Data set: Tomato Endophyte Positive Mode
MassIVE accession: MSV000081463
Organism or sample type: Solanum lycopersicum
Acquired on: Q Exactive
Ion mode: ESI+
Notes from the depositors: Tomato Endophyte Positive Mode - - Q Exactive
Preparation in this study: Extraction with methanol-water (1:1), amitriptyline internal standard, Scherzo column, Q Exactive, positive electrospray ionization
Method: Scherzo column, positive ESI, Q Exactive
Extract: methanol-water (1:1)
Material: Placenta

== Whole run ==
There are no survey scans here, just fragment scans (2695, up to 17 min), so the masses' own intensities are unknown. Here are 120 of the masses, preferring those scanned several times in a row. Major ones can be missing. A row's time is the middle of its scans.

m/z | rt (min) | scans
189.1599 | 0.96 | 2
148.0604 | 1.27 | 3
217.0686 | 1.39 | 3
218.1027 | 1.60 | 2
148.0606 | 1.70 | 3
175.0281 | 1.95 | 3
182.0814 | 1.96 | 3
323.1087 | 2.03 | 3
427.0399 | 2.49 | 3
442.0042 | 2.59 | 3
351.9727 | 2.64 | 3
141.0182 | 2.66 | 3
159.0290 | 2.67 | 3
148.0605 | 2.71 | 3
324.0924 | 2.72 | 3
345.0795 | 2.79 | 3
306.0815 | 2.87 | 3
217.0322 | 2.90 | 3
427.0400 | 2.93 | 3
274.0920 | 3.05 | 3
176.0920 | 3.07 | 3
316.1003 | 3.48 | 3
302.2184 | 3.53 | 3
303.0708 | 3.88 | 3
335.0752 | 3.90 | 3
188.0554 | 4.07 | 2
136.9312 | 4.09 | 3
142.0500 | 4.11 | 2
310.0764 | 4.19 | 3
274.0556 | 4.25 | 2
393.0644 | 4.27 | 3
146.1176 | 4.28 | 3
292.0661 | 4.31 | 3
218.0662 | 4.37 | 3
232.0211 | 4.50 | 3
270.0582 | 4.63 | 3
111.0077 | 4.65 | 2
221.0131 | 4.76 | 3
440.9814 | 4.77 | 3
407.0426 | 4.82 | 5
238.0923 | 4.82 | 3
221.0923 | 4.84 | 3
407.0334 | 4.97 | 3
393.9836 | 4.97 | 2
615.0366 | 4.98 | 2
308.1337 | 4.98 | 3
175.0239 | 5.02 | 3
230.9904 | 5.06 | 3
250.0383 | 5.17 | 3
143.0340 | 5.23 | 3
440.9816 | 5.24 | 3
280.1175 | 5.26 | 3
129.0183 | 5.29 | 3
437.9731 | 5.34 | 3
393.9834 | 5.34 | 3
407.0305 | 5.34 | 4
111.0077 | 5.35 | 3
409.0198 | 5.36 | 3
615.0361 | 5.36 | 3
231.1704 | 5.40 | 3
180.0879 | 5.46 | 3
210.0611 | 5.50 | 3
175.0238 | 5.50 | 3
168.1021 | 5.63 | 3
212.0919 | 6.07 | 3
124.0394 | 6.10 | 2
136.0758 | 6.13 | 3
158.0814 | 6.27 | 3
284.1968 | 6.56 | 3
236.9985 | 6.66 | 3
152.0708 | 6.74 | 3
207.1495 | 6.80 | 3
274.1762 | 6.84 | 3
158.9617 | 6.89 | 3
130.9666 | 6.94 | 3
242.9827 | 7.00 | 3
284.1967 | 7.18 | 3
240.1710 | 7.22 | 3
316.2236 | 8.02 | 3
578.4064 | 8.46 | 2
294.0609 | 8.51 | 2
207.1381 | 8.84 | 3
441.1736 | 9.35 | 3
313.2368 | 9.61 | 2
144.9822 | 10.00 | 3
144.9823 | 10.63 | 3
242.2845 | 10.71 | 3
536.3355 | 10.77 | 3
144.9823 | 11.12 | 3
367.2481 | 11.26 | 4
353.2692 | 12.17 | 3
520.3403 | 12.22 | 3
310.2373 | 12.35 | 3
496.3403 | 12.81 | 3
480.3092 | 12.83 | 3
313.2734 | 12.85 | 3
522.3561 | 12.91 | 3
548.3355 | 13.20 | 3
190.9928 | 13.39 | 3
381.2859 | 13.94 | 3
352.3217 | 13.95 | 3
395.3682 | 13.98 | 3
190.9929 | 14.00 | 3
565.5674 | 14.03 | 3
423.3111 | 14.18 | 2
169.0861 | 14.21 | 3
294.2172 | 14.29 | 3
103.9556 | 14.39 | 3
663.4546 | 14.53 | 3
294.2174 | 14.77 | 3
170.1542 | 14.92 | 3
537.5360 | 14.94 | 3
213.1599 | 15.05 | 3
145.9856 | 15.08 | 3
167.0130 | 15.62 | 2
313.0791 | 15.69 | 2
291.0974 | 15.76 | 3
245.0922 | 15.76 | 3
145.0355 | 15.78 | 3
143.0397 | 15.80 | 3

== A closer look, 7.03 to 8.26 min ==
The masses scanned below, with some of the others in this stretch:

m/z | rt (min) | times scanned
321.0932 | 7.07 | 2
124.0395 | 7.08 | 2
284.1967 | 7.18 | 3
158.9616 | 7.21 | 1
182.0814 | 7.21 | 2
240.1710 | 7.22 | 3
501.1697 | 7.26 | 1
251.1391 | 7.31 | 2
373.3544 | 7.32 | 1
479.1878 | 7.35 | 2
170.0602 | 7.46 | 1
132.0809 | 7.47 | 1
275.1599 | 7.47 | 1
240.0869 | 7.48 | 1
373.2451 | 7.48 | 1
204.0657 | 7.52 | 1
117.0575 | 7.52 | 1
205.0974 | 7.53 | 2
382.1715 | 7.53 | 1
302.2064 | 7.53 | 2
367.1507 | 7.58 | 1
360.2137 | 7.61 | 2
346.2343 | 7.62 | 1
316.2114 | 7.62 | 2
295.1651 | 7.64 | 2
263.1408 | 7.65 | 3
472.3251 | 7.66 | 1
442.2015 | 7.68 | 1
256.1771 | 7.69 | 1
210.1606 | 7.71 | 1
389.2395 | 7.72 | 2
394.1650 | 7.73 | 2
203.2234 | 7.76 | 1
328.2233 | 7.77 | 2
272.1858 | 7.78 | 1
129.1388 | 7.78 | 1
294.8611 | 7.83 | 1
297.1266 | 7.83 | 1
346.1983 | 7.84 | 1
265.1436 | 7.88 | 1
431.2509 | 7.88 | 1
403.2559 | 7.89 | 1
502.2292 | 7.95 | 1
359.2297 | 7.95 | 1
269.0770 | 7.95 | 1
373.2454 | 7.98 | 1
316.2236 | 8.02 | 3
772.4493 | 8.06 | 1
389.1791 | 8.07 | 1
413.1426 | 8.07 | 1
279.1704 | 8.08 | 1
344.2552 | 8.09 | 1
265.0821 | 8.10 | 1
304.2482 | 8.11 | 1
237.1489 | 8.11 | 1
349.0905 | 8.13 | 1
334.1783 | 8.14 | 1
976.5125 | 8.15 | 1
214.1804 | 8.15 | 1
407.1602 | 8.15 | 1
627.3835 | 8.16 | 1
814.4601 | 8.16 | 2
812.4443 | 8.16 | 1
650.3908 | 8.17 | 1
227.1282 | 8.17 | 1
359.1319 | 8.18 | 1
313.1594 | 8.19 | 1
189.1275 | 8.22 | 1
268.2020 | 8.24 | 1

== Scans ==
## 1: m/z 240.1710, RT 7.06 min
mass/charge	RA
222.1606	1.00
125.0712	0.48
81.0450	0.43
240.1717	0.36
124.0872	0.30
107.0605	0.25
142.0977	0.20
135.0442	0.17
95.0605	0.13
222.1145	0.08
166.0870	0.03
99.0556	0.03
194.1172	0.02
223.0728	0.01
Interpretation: [M+H]+ of C12H21N3O2, probably CCCCCC(=O)NC(CO)Cc1cnc[nH]1. (p = 0.73). Class: Fatty Acyls.
Chance of each structure for C12H21N3O2 [M+H]+: 0.73 CCCCCC(=O)NC(CO)Cc1cnc[nH]1; 0.27 something else
Annotated peaks: 240.1717 C12H22N3O2+ (precursor); 222.1606 C12H20N3O+ (H2O lost); 142.0977 C6H12N3O+ (*NC(CO)Cc1cnc[nH]1); 125.0712 C6H9N2O+ (*C(CO)Cc1cnc[nH]1); 124.0872 C6H10N3+; 107.0605 C6H7N2+; 95.0605 C5H7N2+; 81.0450 C4H5N2+ (*Cc1cnc[nH]1)

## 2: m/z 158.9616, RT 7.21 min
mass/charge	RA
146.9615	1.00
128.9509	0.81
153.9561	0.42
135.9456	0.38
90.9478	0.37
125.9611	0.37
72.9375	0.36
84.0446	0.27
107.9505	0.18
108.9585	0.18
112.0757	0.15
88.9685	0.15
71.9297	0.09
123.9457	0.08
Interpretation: Likely salt cluster ion. (p = 0.80)

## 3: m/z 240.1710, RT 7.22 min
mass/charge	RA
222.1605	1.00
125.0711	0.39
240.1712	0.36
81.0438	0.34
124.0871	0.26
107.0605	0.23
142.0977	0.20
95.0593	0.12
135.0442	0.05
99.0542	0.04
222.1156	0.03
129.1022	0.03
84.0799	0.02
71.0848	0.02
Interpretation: [M+H]+ of C12H21N3O2, probably CCCCCC(=O)NC(CO)Cc1cnc[nH]1. (p = 0.73).
Chance of each structure for C12H21N3O2 [M+H]+: 0.73 CCCCCC(=O)NC(CO)Cc1cnc[nH]1; 0.27 something else
Annotated peaks: 240.1712 C12H22N3O2+ (precursor); 222.1605 C12H20N3O+ (H2O lost); 142.0977 C6H12N3O+ (*NC(CO)Cc1cnc[nH]1); 125.0711 C6H9N2O+ (*C(CO)Cc1cnc[nH]1); 124.0871 C6H10N3+; 107.0605 C6H7N2+

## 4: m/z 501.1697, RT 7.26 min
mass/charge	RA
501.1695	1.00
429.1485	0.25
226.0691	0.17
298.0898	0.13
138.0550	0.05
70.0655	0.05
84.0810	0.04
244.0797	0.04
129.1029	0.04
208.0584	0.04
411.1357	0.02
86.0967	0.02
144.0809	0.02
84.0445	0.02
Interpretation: [M+Na]+ of C19H30N2O12, probably (NAG)(anNAM)-None, CC(=O)NC1C(OC2C3COC(O3)C(NC(C)=O)C2OC(C)C(=O)O)OC(CO)C(O)C1O. (p = 0.75).
Chance of each structure for C19H30N2O12 [M+Na]+: 0.75 (NAG)(anNAM)-None, CC(=O)NC1C(OC2C3COC(O3)C(NC(C)=O)C2OC(C)C(=O)O)OC(CO)C(O)C1O; 0.25 something else
Annotated peaks: 501.1695 C19H30N2NaO12+ (precursor); 429.1485 C16H26N2NaO10+ (C3H4O2 lost); 298.0898 C11H17NNaO7+; 244.0797 C8H15NNaO6+; 226.0691 C8H13NNaO5+; 208.0584 C8H11NNaO4+; 144.0809 C10H10N+; 138.0550 C7H8NO2+; 129.1029 C6H13N2O+; 86.0967 C5H12N+; 84.0810 C5H10N+; 84.0445 C4H6NO+; 70.0655 C4H8N+

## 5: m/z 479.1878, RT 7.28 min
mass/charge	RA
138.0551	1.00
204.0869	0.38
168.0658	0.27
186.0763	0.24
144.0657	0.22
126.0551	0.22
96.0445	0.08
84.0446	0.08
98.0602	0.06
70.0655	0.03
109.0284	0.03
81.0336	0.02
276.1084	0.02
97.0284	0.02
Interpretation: [M+H-H2O]+ of C19H32N2O13; probably (NAG)(NAM)-None, CC(=O)NC1C(OC2C(CO)OC(O)C(NC(C)=O)C2OC(C)C(=O)O)OC(CO)C(O)C1O or a near isomer. (p = 0.82).
Chance of each structure: 0.35 (NAG)(NAM)-None, CC(=O)NC1C(OC2C(CO)OC(O)C(NC(C)=O)C2OC(C)C(=O)O)OC(CO)C(O)C1O as [M+H-H2O]+; 0.07 (NAG)(anNAM)-None, CC(=O)NC1C(OC2C3COC(O3)C(NC(C)=O)C2OC(C)C(=O)O)OC(CO)C(O)C1O as [M+H]+; 0.07 beta-MurNAc-(1->4)-GlcpNAc, CC(=O)NC1C(O)OC(CO)C(OC2OC(CO)C(O)C(OC(C)C(=O)O)C2NC(C)=O)C1O as [M+H-H2O]+; 0.03 CC(=O)NC1C(OC(=O)C(C)OC2C(O)C(CO)OC(O)C2NC(C)=O)OC(CO)C(O)C1O as [M+H-H2O]+; 0.48 something else
Annotated peaks: 204.0869 C8H14NO5+; 186.0763 C8H12NO4+; 168.0658 C8H10NO3+; 144.0657 C6H10NO3+; 138.0551 C7H8NO2+; 126.0551 C6H8NO2+; 98.0602 C5H8NO+; 96.0445 C5H6NO+; 84.0446 C4H6NO+

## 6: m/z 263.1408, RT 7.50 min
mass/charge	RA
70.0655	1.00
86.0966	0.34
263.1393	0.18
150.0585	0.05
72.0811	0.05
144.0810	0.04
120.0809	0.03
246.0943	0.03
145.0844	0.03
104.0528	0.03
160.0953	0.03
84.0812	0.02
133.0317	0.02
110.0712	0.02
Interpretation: Ion C11H23N2O3S+, likely [M+H]+ of C11H22N2O3S; structure open. (p = 0.90).
Chance of each structure for C11H22N2O3S [M+H]+: 0.17 Leu-met, CSCCC(NC(=O)C(N)CC(C)C)C(=O)O; 0.07 H-Ile-Met-OH, CCC(C)C(N)C(=O)NC(CCSC)C(=O)O; 0.76 something else
Annotated peaks: 150.0585 C5H12NO2S+; 86.0966 C5H12N+; 72.0811 C4H10N+; 70.0655 C4H8N+

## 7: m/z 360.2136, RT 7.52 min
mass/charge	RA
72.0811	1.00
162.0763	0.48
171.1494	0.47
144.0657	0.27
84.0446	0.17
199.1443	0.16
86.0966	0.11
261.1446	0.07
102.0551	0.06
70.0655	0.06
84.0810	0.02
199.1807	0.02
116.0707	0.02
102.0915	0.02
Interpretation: [M+H]+ of C16H29N3O6; a weak lead is Val-Ile-Glu, CCC(C)C(NC(=O)C(N)C(C)C)C(=O)NC(CCC(=O)O)C(=O)O or something close to it. (p = 0.51).
Annotated peaks: 261.1446 C11H21N2O5+ (C5H9NO lost); 199.1443 C10H19N2O2+; 171.1494 C9H19N2O+; 162.0763 C6H12NO4+; 144.0657 C6H10NO3+; 102.0551 C4H8NO2+; 86.0966 C5H12N+; 84.0446 C4H6NO+; 72.0811 C4H10N+; 70.0655 C4H8N+

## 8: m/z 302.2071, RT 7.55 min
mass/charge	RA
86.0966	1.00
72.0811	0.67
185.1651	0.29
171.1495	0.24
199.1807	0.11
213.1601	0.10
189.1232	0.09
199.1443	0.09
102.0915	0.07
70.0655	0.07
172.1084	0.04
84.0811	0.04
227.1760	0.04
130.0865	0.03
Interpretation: [M+H]+ of C14H27N3O4; a weak lead is Ile-Val-Ala, CCC(C)C(N)C(=O)NC(C(=O)NC(C)C(=O)O)C(C)C or something close to it. (p = 0.50).
Chance of each structure for C14H27N3O4 [M+H]+: 0.14 Ile-Val-Ala, CCC(C)C(N)C(=O)NC(C(=O)NC(C)C(=O)O)C(C)C; 0.04 Val-Ile-Ala, CCC(C)C(NC(=O)C(N)C(C)C)C(=O)NC(C)C(=O)O; 0.03 Leu-Val-Ala, CC(C)CC(N)C(=O)NC(C(=O)NC(C)C(=O)O)C(C)C; 0.79 something else
Annotated peaks: 213.1601 C11H21N2O2+ (C3H7NO2 lost); 199.1807 C11H23N2O+; 199.1443 C10H19N2O2+; 189.1232 C8H17N2O3+; 185.1651 C10H21N2O+; 172.1084 C7H14N3O2+; 171.1495 C9H19N2O+; 102.0915 C5H12NO+; 86.0966 C5H12N+; 84.0811 C5H10N+; 72.0811 C4H10N+; 70.0655 C4H8N+

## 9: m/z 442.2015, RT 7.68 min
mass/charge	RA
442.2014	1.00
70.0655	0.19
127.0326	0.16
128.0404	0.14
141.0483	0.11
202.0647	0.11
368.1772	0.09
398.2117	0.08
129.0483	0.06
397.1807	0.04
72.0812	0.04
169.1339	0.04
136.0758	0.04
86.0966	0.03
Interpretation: Losses from the precursor: CO2 to 398.2117, CH3NO to 397.1807. Fragments with one fitting formula: 169.1339 C9H17N2O+, 136.0758 C8H10NO+, 86.0966 C5H12N+, 72.0812 C4H10N+, 70.0655 C4H8N+. Often a marker: 136.0758 (tyrosine immonium), 86.0966 (leucine or isoleucine immonium), 70.0655 (proline immonium); isomers are possible. Candidate ion formulas, none certain: C20H32N3O6S+, score 0.42. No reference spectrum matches.

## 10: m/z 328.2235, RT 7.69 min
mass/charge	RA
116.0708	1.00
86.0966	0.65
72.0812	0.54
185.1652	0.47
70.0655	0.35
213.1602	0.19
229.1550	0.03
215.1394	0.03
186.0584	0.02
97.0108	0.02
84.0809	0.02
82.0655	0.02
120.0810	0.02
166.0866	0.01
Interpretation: Ion C16H30N3O4+, likely [M+H]+ of C16H29N3O4; structure open. (p = 0.99).
Chance of each structure for C16H29N3O4 [M+H]+: 0.10 Ile-Val-Pro, CCC(C)C(N)C(=O)NC(C(=O)N1CCCC1C(=O)O)C(C)C; 0.08 Val-Ile-Pro, CCC(C)C(NC(=O)C(N)C(C)C)C(=O)N1CCCC1C(=O)O; 0.06 Leu-Val-Pro, CC(C)CC(N)C(=O)NC(C(=O)N1CCCC1C(=O)O)C(C)C; 0.04 Val-Leu-Pro, CC(C)CC(NC(=O)C(N)C(C)C)C(=O)N1CCCC1C(=O)O; 0.72 something else
Annotated peaks: 213.1602 C11H21N2O2+; 185.1652 C10H21N2O+; 116.0708 C5H10NO2+; 86.0966 C5H12N+; 72.0812 C4H10N+; 70.0655 C4H8N+

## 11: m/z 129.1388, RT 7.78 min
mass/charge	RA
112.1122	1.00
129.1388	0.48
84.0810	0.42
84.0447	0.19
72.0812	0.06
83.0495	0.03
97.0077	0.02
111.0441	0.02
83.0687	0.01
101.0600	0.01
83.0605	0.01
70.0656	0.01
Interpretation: The ion is C7H17N2+. May be an in-source fragment. (p = 1.00).
Annotated peaks: 129.1388 C7H17N2+ (precursor); 112.1122 C7H14N+ (NH3 lost); 84.0810 C5H10N+ (C2H7N lost); 72.0812 C4H10N+ (C3H7N lost)

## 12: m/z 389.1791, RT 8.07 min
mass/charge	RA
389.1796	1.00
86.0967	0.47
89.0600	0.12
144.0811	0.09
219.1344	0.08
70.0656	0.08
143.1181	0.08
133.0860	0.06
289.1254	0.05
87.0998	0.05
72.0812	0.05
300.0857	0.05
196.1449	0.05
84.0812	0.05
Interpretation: Fragments with one fitting formula: 144.0811 C10H10N+, 143.1181 C7H15N2O+, 89.0600 C4H9O2+, 86.0967 C5H12N+, 84.0812 C5H10N+, 72.0812 C4H10N+, 70.0656 C4H8N+. Often a marker: 89.0600 (polyethylene glycol unit), 70.0656 (proline immonium); isomers are possible. Formula: undetermined. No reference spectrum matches.

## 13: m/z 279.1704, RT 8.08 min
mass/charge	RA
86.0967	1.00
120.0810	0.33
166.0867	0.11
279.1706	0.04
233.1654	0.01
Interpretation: [M+H]+ of C15H22N2O3; a weak lead is H-Leu-Phe-OH, CC(C)CC(N)C(=O)NC(Cc1ccccc1)C(=O)O or something close to it. (p = 0.53).
Annotated peaks: 279.1706 C15H23N2O3+ (precursor); 166.0867 C9H12NO2+; 120.0810 C8H10N+; 86.0967 C5H12N+

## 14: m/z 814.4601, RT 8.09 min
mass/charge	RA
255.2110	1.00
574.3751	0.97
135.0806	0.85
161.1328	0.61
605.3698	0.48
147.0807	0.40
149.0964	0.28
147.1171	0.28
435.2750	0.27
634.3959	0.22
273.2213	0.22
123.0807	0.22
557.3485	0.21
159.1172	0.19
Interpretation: Ion formula probably C41H68NO15+. A better scan would help confirm this. (p = 0.84).
Annotated peaks: 634.3959 C35H56NO9+; 605.3698 C34H53O9+; 574.3751 C33H52NO7+; 557.3485 C33H49O7+; 435.2750 C25H39O6+; 273.2213 C19H29O+; 255.2110 C19H27+; 161.1328 C12H17+; 159.1172 C12H15+; 149.0964 C10H13O+; 147.1171 C11H15+; 147.0807 C10H11O+; 135.0806 C9H11O+; 123.0807 C8H11O+

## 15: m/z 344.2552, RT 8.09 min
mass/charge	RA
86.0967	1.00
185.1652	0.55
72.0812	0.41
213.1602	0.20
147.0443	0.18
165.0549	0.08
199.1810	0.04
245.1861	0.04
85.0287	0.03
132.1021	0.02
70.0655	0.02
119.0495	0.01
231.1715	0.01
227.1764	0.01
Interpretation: Ion C17H34N3O4+, likely [M+H]+ of C17H33N3O4; structure open. (p = 0.98).
Chance of each structure for C17H33N3O4 [M+H]+: 0.06 Val-Ile-Ile, CCC(C)C(NC(=O)C(NC(=O)C(N)C(C)C)C(C)CC)C(=O)O; 0.04 Val-Ile-Leu, CCC(C)C(NC(=O)C(N)C(C)C)C(=O)NC(CC(C)C)C(=O)O; 0.03 Val-Leu-Ile, CCC(C)C(NC(=O)C(CC(C)C)NC(=O)C(N)C(C)C)C(=O)O; 0.87 something else
Annotated peaks: 213.1602 C11H21N2O2+; 199.1810 C11H23N2O+; 185.1652 C10H21N2O+; 165.0549 C9H9O3+; 147.0443 C9H7O2+; 86.0967 C5H12N+; 72.0812 C4H10N+

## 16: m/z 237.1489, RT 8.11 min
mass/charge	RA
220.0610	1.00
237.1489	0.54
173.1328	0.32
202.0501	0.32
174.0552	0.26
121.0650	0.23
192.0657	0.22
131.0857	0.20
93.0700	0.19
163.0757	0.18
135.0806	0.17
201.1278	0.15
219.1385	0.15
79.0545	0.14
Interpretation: The ion is C14H21O3+. (p = 0.97).
Chance of each structure for C14H20O3 [M+H]+: 0.07 Oblongolide P, CC1CC2C=CC3COC(=O)C3(C)C2CC1O; 0.04 Oblongolide J, CC1CCC2C(C1)C(O)C=C1COC(=O)C12C; 0.89 something else
Annotated peaks: 237.1489 C14H21O3+ (precursor); 219.1385 C14H19O2+ (H2O lost); 201.1278 C14H17O+ (2 H2O lost); 173.1328 C13H17+ (CH2O2 + H2O lost); 163.0757 C10H11O2+ (C4H10O lost); 135.0806 C9H11O+; 131.0857 C10H11+; 121.0650 C8H9O+; 93.0700 C7H9+; 79.0545 C6H7+

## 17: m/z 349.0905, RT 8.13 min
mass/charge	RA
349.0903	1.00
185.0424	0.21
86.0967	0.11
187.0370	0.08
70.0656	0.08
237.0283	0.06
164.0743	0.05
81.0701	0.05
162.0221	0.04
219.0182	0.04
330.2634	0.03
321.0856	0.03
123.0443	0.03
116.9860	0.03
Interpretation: Losses from the precursor: C6H10O5 to 187.0370. Fragments with one fitting formula: 123.0443 C7H7O2+, 86.0967 C5H12N+, 81.0701 C6H9+, 70.0656 C4H8N+. Often a marker: 86.0967 (leucine or isoleucine immonium), 70.0656 (proline immonium); isomers are possible. Formula: undetermined. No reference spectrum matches.

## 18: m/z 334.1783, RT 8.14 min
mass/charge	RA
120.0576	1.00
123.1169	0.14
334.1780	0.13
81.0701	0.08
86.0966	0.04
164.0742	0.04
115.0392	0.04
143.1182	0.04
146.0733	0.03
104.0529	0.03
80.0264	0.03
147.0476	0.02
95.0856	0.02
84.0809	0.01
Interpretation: Ion C16H29ClNO4+, likely [M+H]+ of C16H28ClNO4; structure open. (p = 0.78).
Chance of each structure for C16H28ClNO4 [M+H]+: 0.13 CC1(C)CC(OC(=O)CCCC(=O)O)CC(C)(C)N1CCCl (in silico); 0.87 something else
Annotated peaks: 334.1780 C16H29ClNO4+ (precursor); 123.1169 C9H15+; 120.0576 C5H11ClN+; 115.0392 C5H7O3+; 86.0966 C5H12N+; 81.0701 C6H9+

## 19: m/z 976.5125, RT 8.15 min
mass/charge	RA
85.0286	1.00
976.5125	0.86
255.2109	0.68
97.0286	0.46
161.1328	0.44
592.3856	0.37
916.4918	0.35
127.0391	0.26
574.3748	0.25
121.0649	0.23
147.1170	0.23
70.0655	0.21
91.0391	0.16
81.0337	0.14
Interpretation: Ion C47H78NO20+, likely [M+H]+ of C47H77NO20; structure open. (p = 0.89). Class: Steroids and steroid derivatives.
Annotated peaks: 976.5125 C47H78NO20+ (precursor); 916.4918 C45H74NO18+ (C2H4O2 lost); 592.3856 C33H54NO8+; 574.3748 C33H52NO7+; 255.2109 C19H27+; 161.1328 C12H17+; 147.1170 C11H15+; 127.0391 C6H7O3+; 121.0649 C8H9O+; 97.0286 C5H5O2+; 91.0391 C3H7O3+; 85.0286 C4H5O2+; 81.0337 C5H5O+; 70.0655 C4H8N+

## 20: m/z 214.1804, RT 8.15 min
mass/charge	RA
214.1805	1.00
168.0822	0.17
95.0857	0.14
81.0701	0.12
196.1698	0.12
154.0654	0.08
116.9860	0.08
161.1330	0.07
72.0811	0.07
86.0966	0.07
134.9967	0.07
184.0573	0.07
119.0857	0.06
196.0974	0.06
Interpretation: Ion C12H24NO2+, likely [M+H]+ of C12H23NO2; structure open. (p = 0.72).
Annotated peaks: 214.1805 C12H24NO2+ (precursor); 196.1698 C12H22NO+ (H2O lost); 161.1330 C12H17+ (2 H2O + NH3 lost); 119.0857 C9H11+; 95.0857 C7H11+; 86.0966 C5H12N+; 81.0701 C6H9+; 72.0811 C4H10N+

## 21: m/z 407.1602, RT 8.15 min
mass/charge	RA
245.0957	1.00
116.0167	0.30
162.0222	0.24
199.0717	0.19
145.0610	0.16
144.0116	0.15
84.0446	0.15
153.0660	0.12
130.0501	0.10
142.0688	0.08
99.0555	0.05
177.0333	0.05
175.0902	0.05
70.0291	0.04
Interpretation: Ion formula probably C15H27N4O7S+. (p = 0.53).
Annotated peaks: 245.0957 C10H17N2O3S+; 199.0717 C8H11N2O4+; 175.0902 C7H15N2OS+; 162.0222 C5H8NO3S+; 153.0660 C7H9N2O2+; 145.0610 C5H9N2O3+; 144.0116 C5H6NO2S+; 142.0688 C7H12NS+; 130.0501 C5H8NO3+; 116.0167 C4H6NOS+; 99.0555 C4H7N2O+; 84.0446 C4H6NO+; 70.0291 C3H4NO+

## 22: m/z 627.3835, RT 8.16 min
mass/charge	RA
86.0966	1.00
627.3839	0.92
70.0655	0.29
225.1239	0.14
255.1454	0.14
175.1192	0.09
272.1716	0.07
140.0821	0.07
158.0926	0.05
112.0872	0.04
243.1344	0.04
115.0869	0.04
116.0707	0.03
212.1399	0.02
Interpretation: Ion formula probably C28H51N8O8+. (p = 0.81).
Annotated peaks: 627.3839 C28H51N8O8+ (precursor); 272.1716 C11H22N5O3+; 225.1239 C11H17N2O3+; 175.1192 C6H15N4O2+; 158.0926 C6H12N3O2+; 140.0821 C6H10N3O+; 112.0872 C5H10N3+; 86.0966 C5H12N+; 70.0655 C4H8N+

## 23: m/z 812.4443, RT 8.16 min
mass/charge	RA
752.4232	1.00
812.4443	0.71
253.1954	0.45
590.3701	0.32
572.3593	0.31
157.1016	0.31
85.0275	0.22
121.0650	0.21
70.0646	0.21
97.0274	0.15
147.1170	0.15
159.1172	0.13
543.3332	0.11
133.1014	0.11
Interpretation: Ion formula probably C41H66NO15+. (p = 0.77).
Annotated peaks: 812.4443 C41H66NO15+ (precursor); 752.4232 C39H62NO13+ (C2H4O2 lost); 590.3701 C33H52NO8+; 572.3593 C33H50NO7+; 543.3332 C32H47O7+; 253.1954 C19H25+; 159.1172 C12H15+; 157.1016 C12H13+; 147.1170 C11H15+; 133.1014 C10H13+; 121.0650 C8H9O+; 85.0275 C4H5O2+; 70.0646 C4H8N+

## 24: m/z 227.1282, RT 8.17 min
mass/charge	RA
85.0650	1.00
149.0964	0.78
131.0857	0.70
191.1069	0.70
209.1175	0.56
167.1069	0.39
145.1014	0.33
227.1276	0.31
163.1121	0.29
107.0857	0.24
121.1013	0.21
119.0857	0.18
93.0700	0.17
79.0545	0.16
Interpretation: [M+H]+ of C12H18O4, probably 12-hydroxyjasmonic acid, O=C(O)CC1CCC(=O)C1CC=CCCO. (p = 0.87). Class: Fatty Acyls.
Chance of each structure for C12H18O4 [M+H]+: 0.87 12-hydroxyjasmonic acid, O=C(O)CC1CCC(=O)C1CC=CCCO; 0.03 5-[2-(5-acetyloxolan-2-yl)ethyl]oxolan-2-one, CC(=O)C1CCC(CCC2CCC(=O)O2)O1; 0.10 something else
Annotated peaks: 227.1276 C12H19O4+ (precursor); 209.1175 C12H17O3+ (H2O lost); 191.1069 C12H15O2+ (2 H2O lost); 167.1069 C10H15O2+ (*C1CCC(=O)C1CC=CCCO); 163.1121 C11H15O+ (CH2O2 + H2O lost); 149.0964 C10H13O+ (C2H6O3 lost); 145.1014 C11H13+; 131.0857 C10H11+; 121.1013 C9H13+; 119.0857 C9H11+; 107.0857 C8H11+; 93.0700 C7H9+; 85.0650 C5H9O+ (*CC=CCCO); 79.0545 C6H7+

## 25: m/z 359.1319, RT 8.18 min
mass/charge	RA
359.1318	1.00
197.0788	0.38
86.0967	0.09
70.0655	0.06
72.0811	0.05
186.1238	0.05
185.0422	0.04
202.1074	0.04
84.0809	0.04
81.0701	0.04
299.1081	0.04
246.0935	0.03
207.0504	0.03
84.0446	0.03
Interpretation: Losses from the precursor: C6H10O5 to 197.0788. Fragments with one fitting formula: 86.0967 C5H12N+, 84.0809 C5H10N+, 84.0446 C4H6NO+, 81.0701 C6H9+, 72.0811 C4H10N+, 70.0655 C4H8N+. Often a marker: 86.0967 (leucine or isoleucine immonium), 70.0655 (proline immonium); isomers are possible. Formula: undetermined. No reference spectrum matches.

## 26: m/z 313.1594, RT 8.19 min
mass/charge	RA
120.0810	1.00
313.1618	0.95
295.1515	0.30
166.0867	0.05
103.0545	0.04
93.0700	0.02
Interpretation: Candidate ion formulas, none certain: C11H25N2O8+, score 0.72. Top candidate: [M+H]+ of C11H24N2O8. Assuming C11H25N2O8+: assigned product ions: 295.1515 C11H23N2O7+, 166.0867 C9H12NO2+, 120.0810 C8H10N+. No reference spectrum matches.

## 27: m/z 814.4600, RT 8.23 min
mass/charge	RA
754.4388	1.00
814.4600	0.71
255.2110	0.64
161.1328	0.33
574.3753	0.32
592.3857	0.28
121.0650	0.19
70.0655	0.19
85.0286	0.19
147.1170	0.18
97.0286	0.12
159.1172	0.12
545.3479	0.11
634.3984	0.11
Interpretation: Ion C41H68NO15+, likely [M+H]+ of C41H67NO15; structure open. (p = 0.75).
Annotated peaks: 814.4600 C41H68NO15+ (precursor); 754.4388 C39H64NO13+ (C2H4O2 lost); 634.3984 C35H56NO9+; 592.3857 C33H54NO8+; 574.3753 C33H52NO7+; 545.3479 C32H49O7+; 255.2110 C19H27+; 161.1328 C12H17+; 159.1172 C12H15+; 147.1170 C11H15+; 121.0650 C8H9O+; 97.0286 C5H5O2+; 85.0286 C4H5O2+; 70.0655 C4H8N+

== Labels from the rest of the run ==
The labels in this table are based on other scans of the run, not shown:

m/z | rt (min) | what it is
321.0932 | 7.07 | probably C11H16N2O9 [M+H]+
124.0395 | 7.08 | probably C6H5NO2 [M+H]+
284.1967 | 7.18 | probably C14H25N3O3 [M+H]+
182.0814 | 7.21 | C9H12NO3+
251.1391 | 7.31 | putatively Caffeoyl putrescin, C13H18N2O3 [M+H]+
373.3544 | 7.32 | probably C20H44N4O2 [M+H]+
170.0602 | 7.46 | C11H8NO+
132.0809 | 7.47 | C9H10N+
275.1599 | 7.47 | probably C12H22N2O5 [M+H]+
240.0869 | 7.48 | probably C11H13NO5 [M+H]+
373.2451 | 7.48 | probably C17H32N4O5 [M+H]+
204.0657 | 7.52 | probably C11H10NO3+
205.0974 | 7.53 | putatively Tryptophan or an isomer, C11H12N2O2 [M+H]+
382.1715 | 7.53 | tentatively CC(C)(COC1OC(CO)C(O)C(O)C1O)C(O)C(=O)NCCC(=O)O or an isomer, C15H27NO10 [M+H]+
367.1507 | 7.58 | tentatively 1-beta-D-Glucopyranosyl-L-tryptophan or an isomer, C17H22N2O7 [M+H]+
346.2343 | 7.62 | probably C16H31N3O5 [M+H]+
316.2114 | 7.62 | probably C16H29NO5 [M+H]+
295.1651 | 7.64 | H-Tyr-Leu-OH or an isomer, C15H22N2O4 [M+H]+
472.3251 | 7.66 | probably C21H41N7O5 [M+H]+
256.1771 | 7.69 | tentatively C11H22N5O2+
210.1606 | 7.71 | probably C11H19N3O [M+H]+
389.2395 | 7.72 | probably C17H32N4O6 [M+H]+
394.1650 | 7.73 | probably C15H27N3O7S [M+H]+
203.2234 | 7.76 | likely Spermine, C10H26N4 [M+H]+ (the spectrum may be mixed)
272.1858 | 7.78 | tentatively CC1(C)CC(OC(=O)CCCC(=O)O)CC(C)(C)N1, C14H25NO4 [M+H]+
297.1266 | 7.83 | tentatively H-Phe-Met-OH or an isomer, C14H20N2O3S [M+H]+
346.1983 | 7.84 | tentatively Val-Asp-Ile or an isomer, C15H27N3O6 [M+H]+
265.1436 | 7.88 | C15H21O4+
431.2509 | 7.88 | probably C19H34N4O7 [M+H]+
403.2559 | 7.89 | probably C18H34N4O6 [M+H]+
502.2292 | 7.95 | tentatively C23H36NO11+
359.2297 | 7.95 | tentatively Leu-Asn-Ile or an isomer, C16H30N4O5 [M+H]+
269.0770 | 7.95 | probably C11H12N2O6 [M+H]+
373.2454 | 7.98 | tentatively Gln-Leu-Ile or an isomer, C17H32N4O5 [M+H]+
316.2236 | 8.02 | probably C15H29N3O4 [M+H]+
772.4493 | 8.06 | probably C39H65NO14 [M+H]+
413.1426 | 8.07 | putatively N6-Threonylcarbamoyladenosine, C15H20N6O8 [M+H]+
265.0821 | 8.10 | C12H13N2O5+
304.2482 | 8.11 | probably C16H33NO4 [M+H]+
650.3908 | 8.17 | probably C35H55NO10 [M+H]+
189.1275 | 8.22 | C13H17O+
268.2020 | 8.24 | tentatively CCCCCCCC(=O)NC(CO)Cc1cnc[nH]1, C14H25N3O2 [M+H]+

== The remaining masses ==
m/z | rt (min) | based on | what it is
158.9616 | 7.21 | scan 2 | probably a salt cluster ion
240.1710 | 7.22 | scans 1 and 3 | likely CCCCCC(=O)NC(CO)Cc1cnc[nH]1, C12H21N3O2 [M+H]+
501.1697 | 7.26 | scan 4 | likely (NAG)(anNAM)-None, C19H30N2O12 [M+Na]+
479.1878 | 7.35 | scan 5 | likely (NAG)(NAM)-None or an isomer, C19H32N2O13 [M+H-H2O]+
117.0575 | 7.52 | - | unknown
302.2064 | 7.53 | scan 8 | tentatively Ile-Val-Ala or an isomer, C14H27N3O4 [M+H]+
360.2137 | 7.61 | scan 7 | tentatively Val-Ile-Glu or an isomer, C16H29N3O6 [M+H]+
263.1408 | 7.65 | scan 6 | probably C11H22N2O3S [M+H]+
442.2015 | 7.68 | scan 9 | unknown
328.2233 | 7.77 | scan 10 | probably C16H29N3O4 [M+H]+
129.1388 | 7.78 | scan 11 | C7H17N2+
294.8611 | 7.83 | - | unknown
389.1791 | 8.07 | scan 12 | unknown
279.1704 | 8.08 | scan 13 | tentatively H-Leu-Phe-OH or an isomer, C15H22N2O3 [M+H]+
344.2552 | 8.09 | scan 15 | probably C17H33N3O4 [M+H]+
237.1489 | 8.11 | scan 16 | C14H21O3+
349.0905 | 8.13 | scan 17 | unknown
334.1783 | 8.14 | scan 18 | probably C16H28ClNO4 [M+H]+
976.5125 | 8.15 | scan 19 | probably C47H77NO20 [M+H]+
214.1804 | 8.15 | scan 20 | probably C12H23NO2 [M+H]+
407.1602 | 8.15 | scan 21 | tentatively C15H27N4O7S+
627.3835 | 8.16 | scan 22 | tentatively C28H51N8O8+
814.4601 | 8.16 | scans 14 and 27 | probably C41H67NO15 [M+H]+
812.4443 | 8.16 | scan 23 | tentatively C41H66NO15+
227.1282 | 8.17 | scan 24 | likely 12-hydroxyjasmonic acid, C12H18O4 [M+H]+
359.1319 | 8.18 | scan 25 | unknown
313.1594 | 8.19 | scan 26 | unknown